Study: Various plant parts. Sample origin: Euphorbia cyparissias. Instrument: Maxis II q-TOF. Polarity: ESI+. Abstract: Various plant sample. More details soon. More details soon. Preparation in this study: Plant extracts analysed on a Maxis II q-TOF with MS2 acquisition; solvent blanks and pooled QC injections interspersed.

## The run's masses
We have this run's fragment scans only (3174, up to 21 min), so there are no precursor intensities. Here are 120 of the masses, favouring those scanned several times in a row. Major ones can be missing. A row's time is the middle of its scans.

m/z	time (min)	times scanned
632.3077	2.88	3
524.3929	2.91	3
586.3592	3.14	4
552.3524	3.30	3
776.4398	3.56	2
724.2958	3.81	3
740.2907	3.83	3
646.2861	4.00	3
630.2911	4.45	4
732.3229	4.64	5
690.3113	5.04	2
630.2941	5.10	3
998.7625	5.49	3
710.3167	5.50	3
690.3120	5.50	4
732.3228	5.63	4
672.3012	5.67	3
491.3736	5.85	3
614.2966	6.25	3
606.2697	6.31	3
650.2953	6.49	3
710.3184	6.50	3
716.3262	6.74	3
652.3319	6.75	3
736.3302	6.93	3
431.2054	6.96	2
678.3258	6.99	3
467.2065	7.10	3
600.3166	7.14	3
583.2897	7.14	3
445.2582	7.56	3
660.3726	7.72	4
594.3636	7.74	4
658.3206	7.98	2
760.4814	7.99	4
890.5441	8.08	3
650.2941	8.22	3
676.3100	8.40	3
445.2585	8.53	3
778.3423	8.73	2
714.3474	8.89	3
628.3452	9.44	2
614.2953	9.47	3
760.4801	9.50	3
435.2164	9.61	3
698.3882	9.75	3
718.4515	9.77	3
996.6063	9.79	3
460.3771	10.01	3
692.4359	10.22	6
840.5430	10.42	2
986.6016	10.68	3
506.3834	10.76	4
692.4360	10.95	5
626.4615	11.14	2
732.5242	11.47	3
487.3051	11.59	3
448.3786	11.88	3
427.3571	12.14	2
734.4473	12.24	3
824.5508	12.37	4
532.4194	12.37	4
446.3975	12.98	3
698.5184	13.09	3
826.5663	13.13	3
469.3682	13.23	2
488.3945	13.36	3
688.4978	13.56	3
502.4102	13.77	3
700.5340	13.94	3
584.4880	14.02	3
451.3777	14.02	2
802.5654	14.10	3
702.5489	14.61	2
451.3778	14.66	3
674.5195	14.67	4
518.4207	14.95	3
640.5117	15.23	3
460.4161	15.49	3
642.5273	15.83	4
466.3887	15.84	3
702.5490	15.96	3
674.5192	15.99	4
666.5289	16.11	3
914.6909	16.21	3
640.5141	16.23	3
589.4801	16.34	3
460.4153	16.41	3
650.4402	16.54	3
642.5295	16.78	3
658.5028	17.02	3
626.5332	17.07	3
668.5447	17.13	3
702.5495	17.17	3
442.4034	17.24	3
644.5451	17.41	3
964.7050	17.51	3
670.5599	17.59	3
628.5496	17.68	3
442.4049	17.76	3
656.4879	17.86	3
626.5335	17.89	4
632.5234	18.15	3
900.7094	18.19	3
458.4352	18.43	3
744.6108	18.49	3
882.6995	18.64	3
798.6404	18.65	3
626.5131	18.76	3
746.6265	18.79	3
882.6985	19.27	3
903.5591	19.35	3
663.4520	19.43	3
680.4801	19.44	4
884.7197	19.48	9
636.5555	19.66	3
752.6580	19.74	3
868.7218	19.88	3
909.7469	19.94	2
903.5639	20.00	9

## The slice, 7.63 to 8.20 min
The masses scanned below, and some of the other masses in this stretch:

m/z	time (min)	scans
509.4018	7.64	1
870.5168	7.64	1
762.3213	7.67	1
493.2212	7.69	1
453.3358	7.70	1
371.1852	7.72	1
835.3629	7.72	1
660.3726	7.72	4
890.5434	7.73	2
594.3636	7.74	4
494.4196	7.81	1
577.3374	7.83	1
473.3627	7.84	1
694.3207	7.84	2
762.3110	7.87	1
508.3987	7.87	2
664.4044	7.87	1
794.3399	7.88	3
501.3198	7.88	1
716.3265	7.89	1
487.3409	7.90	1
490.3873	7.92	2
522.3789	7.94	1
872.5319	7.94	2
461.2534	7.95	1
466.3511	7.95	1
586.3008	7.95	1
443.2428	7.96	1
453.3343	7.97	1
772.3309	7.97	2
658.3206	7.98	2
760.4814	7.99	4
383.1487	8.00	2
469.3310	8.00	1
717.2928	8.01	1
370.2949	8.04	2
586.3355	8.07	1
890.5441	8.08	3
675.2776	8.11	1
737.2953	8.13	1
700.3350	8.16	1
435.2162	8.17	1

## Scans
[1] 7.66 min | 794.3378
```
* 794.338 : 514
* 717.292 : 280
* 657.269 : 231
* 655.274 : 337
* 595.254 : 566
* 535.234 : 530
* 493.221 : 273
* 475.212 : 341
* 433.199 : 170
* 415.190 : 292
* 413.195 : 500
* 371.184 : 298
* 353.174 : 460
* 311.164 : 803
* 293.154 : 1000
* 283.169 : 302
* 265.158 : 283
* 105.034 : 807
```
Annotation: [M+NH4]+ of C42H48O14; a weak lead is Trigoheterin B, C=C(C)C1(OC(C)=O)C(OC(=O)c2ccccc2)C(C)C2(O)C(C(OC(C)=O)C3(C)OC4(C(OC(=O)c5ccccc5)C(C)CC24)C3OC(C)=O)C1OC(C)=O or something close to it. Confidence 0.51.

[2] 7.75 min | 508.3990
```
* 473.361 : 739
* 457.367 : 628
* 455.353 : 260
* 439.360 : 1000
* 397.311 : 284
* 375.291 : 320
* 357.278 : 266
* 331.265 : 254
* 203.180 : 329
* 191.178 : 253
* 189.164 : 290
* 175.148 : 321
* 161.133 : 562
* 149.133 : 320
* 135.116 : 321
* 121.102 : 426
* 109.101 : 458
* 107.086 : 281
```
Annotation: Composition C30H54NO5+; not identified further. Confidence 1.00.

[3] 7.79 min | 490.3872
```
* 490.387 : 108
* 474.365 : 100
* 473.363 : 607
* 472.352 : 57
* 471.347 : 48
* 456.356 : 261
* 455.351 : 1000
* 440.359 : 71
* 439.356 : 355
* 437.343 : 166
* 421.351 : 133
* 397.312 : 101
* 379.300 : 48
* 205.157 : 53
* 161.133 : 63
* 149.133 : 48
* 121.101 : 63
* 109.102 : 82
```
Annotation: Ion C30H52NO4+, likely [M+NH4]+ of C30H48O4; structure open. Confidence 0.98.

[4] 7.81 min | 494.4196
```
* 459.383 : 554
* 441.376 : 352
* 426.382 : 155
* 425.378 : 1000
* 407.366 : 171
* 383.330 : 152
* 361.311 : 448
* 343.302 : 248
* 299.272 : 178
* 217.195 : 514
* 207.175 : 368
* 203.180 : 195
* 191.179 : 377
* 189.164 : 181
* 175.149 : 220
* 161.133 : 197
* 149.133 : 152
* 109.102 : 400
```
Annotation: Ion C30H56NO4+, likely [M+NH4]+ of C30H52O4; structure open. Confidence 0.99. Class: Prenol lipids.

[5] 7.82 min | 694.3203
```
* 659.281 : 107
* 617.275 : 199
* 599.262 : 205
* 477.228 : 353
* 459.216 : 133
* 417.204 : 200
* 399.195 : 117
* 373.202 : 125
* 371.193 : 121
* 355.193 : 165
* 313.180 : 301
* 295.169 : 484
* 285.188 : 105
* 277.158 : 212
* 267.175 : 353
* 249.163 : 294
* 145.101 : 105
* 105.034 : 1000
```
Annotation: Ion C38H48NO11+, likely [M+NH4]+ of C38H44O11; structure open. Confidence 0.96.

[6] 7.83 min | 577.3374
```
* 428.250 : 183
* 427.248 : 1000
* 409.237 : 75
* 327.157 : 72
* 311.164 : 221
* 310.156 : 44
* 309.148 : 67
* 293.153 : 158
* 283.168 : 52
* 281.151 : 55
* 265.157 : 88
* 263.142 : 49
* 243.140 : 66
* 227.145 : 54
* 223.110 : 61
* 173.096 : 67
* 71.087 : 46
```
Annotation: Ranked ion formulas (unconfirmed): C32H49O9+ 0.28.

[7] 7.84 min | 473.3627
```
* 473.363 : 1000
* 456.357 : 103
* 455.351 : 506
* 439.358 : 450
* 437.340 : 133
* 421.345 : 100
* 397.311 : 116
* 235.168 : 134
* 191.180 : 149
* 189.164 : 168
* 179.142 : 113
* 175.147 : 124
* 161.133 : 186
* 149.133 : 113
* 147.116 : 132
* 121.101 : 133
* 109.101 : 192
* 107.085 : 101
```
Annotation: Composition C30H49O4+; not identified further. Confidence 0.95. Class: Prenol lipids. This scan alone may not settle the call.

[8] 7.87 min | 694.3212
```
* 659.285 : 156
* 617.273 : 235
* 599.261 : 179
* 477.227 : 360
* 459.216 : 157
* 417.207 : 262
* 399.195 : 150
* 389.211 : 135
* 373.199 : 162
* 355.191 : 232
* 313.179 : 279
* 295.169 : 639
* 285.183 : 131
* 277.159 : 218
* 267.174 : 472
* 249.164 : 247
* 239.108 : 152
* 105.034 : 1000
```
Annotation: Ion C38H48NO11+, likely [M+NH4]+ of C38H44O11; structure open. Confidence 0.96.

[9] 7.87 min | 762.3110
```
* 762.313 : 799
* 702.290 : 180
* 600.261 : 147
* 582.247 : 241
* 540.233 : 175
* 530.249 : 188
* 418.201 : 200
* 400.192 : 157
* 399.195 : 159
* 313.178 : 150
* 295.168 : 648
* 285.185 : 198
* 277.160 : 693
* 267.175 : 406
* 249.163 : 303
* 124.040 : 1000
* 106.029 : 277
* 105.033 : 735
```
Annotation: Ion C41H48NO13+, likely [M+H]+ of C41H47NO13; structure open. Confidence 0.91.

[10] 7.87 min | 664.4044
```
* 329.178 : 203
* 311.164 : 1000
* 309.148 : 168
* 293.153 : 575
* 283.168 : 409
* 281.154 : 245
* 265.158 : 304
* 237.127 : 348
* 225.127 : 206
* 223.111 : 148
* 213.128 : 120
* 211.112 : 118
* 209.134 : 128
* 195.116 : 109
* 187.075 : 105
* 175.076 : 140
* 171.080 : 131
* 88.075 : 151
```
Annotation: Ranked ion formulas (unconfirmed): C36H58NO10+ 0.14. Fragments with one fitting formula: 88.075 C4H10NO+.

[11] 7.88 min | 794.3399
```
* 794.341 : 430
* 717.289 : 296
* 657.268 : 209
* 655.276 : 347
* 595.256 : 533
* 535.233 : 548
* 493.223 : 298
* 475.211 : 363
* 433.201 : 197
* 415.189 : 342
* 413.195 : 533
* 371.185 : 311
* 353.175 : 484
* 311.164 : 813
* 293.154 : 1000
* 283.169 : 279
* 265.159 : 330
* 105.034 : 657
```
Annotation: [M+NH4]+ of C42H48O14; a weak lead is Trigoheterin B, C=C(C)C1(OC(C)=O)C(OC(=O)c2ccccc2)C(C)C2(O)C(C(OC(C)=O)C3(C)OC4(C(OC(=O)c5ccccc5)C(C)CC24)C3OC(C)=O)C1OC(C)=O or something close to it. Confidence 0.51.

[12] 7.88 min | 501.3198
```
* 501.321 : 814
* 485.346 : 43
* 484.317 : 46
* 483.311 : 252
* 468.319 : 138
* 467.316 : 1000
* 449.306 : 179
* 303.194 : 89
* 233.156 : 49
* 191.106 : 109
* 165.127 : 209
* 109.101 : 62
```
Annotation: Fragment formulas: 483.311 C30H43O5+, 303.194 C19H27O3+, 191.106 C12H15O2+, 165.127 C11H17O+, 109.101 C8H13+. Tentative composition C30H45O6+.

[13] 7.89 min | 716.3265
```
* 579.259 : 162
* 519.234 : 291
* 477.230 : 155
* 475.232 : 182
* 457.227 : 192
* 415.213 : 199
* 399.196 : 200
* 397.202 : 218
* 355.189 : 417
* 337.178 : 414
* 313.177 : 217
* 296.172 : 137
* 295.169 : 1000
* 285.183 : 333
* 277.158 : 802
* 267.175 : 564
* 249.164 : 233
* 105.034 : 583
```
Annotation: Ion C37H50NO13+, likely [M+NH4]+ of C37H46O13; structure open. Confidence 0.98.

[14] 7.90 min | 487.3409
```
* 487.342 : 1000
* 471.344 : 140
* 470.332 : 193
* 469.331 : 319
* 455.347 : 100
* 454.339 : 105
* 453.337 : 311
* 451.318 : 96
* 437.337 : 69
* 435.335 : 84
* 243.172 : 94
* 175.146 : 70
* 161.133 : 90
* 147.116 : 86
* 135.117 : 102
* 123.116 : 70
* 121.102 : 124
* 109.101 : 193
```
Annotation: Composition C30H47O5+; not identified further. Confidence 0.94.

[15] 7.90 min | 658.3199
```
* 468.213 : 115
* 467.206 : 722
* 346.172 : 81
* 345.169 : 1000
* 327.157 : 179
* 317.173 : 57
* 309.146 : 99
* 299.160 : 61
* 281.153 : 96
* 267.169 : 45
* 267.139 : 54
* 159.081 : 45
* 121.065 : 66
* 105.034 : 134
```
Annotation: Ion C35H48NO11+, likely [M+NH4]+ of C35H44O11; structure open. This scan alone may not settle the call. Confidence 0.86.

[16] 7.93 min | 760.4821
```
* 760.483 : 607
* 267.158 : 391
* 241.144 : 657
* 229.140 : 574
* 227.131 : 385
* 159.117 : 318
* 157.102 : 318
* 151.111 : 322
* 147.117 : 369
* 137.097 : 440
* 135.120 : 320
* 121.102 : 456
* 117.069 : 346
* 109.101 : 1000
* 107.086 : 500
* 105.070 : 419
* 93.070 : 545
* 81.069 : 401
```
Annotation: Not annotated.

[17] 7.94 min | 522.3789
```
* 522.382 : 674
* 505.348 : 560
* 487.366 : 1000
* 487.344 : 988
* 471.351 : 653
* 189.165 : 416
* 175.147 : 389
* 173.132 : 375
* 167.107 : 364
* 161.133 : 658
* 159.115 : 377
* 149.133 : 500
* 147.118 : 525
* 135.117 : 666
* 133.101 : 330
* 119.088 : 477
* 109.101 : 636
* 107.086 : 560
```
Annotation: Peaks explained: 487.344 C30H47O5+, 161.133 C12H17+, 135.117 C10H15+, 109.101 C8H13+. Tentative composition C30H52NO6+. Confidence 0.57.

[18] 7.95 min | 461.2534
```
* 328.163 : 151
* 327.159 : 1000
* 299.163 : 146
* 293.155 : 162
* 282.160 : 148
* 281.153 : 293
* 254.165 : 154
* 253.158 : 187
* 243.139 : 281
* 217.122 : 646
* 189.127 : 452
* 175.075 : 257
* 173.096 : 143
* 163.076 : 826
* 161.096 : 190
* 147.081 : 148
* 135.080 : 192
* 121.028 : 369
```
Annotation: Fragments: 327.159 C20H23O4+, 217.122 C14H17O2+, 163.076 C10H11O2+. Ion C26H37O7+, likely [M+H]+ of C26H36O7; structure open. Confidence 0.70.

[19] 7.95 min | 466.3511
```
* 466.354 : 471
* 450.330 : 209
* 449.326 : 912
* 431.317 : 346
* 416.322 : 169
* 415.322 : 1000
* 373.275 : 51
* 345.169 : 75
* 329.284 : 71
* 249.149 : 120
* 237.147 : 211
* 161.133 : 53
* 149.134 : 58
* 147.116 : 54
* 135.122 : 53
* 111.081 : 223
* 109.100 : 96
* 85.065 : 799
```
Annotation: Ion C27H48NO5+, likely [M+NH4]+ of C27H44O5; structure open. Confidence 0.80.

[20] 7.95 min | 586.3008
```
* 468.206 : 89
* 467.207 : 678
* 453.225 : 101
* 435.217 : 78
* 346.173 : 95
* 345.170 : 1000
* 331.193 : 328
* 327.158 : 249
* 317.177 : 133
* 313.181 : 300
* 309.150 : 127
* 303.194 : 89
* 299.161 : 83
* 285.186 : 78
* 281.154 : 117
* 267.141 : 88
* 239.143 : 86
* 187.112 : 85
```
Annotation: Ranked ion formulas (unconfirmed): C32H44NO9+ 0.19.

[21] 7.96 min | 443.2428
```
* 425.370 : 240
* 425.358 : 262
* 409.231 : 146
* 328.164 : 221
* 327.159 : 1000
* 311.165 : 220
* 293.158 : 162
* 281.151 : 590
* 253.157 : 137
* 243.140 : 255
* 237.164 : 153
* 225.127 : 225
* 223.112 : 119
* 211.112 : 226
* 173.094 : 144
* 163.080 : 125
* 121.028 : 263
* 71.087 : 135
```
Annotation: Elutes with scan 18, and the two masses fit one molecule, C26H36O7, as [M+H]+ there and [M+H-H2O]+ here. So this ion is probably C26H35O6+.

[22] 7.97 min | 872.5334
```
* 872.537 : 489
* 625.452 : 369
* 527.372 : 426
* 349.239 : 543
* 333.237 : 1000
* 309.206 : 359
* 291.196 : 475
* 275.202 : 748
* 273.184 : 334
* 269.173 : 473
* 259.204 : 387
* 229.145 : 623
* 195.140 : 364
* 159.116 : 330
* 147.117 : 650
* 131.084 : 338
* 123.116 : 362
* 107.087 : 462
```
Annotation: Tentative composition C45H78NO15+. This scan alone may not settle the call. Confidence 0.72.

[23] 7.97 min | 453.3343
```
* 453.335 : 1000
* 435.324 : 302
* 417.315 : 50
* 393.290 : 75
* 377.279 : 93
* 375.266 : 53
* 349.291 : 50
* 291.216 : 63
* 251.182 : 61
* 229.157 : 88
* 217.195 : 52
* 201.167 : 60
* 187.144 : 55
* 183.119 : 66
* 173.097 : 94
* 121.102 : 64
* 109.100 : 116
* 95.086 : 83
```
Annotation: Tentative composition C30H45O3+. Confidence 0.80.

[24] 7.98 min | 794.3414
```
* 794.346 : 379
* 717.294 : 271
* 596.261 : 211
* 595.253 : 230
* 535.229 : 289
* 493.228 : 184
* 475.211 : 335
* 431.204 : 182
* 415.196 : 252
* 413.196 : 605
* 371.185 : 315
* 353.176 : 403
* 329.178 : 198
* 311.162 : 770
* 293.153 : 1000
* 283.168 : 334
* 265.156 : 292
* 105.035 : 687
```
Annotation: Composition C42H52NO14+; not identified further. Confidence 0.99.

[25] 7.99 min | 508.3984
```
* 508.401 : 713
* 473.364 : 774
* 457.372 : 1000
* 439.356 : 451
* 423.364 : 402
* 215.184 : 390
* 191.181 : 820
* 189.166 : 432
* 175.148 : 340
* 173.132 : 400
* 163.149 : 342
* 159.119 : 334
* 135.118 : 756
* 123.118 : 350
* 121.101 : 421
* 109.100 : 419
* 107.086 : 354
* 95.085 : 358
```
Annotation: Fragment formulas: 473.364 C30H49O4+, 191.181 C14H23+. Ion C30H54NO5+, likely [M+NH4]+ of C30H50O5; structure open. Confidence 0.87.

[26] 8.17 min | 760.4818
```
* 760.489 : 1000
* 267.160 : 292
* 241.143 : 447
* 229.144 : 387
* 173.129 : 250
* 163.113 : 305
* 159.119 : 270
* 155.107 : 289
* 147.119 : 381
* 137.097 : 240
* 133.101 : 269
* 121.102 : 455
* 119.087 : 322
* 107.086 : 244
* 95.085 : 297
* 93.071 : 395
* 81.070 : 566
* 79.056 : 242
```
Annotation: Tentative composition C39H70NO13+. This scan alone may not settle the call. Confidence 0.73.

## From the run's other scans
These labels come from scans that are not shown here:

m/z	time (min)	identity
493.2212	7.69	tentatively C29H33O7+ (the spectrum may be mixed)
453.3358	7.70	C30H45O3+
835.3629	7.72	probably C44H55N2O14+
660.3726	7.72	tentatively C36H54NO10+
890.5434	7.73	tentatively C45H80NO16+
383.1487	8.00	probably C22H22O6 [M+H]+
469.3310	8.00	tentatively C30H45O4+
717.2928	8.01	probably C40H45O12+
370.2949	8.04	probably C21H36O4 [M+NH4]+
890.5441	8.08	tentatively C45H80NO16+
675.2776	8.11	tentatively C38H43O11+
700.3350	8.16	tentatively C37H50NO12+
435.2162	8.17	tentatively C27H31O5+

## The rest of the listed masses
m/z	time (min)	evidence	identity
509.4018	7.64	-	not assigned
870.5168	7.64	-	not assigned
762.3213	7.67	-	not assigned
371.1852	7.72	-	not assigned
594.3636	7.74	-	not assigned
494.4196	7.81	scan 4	probably C30H52O4 [M+NH4]+
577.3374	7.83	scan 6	not assigned
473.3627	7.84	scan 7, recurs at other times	probably C30H49O4+ (perhaps background, or a peak's tail)
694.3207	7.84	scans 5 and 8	probably C38H44O11 [M+NH4]+
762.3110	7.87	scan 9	probably C41H47NO13 [M+H]+
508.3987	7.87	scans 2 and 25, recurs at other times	probably C30H50O5 [M+NH4]+ (perhaps background, or a peak's tail)
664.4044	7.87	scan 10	not assigned
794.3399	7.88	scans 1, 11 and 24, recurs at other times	tentatively Trigoheterin B or an isomer, C42H48O14 [M+NH4]+ (perhaps background, or a peak's tail)
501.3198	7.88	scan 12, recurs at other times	tentatively C30H45O6+ (perhaps background, or a peak's tail)
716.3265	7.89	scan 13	probably C37H46O13 [M+NH4]+
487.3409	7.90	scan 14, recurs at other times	C30H47O5+ (perhaps background, or a peak's tail)
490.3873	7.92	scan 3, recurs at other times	probably C30H48O4 [M+NH4]+ (perhaps background, or a peak's tail)
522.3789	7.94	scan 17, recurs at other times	tentatively C30H52NO6+ (perhaps background, or a peak's tail)
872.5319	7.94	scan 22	tentatively C45H78NO15+
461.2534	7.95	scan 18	probably C26H36O7 [M+H]+
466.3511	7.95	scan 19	probably C27H44O5 [M+NH4]+
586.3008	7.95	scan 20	not assigned
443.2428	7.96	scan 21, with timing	probably [M+H-H2O]+ of the molecule that gives 461.2534 (C26H36O7)
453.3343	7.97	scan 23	tentatively C30H45O3+
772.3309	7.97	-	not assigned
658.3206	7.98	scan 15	probably C35H44O11 [M+NH4]+
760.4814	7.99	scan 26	tentatively C39H70NO13+
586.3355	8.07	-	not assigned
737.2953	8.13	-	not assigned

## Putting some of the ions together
- At 7.95 min, 2 masses probably come from one molecule, C26H36O7: 461.2534 [M+H]+ and 443.2428 [M+H-H2O]+.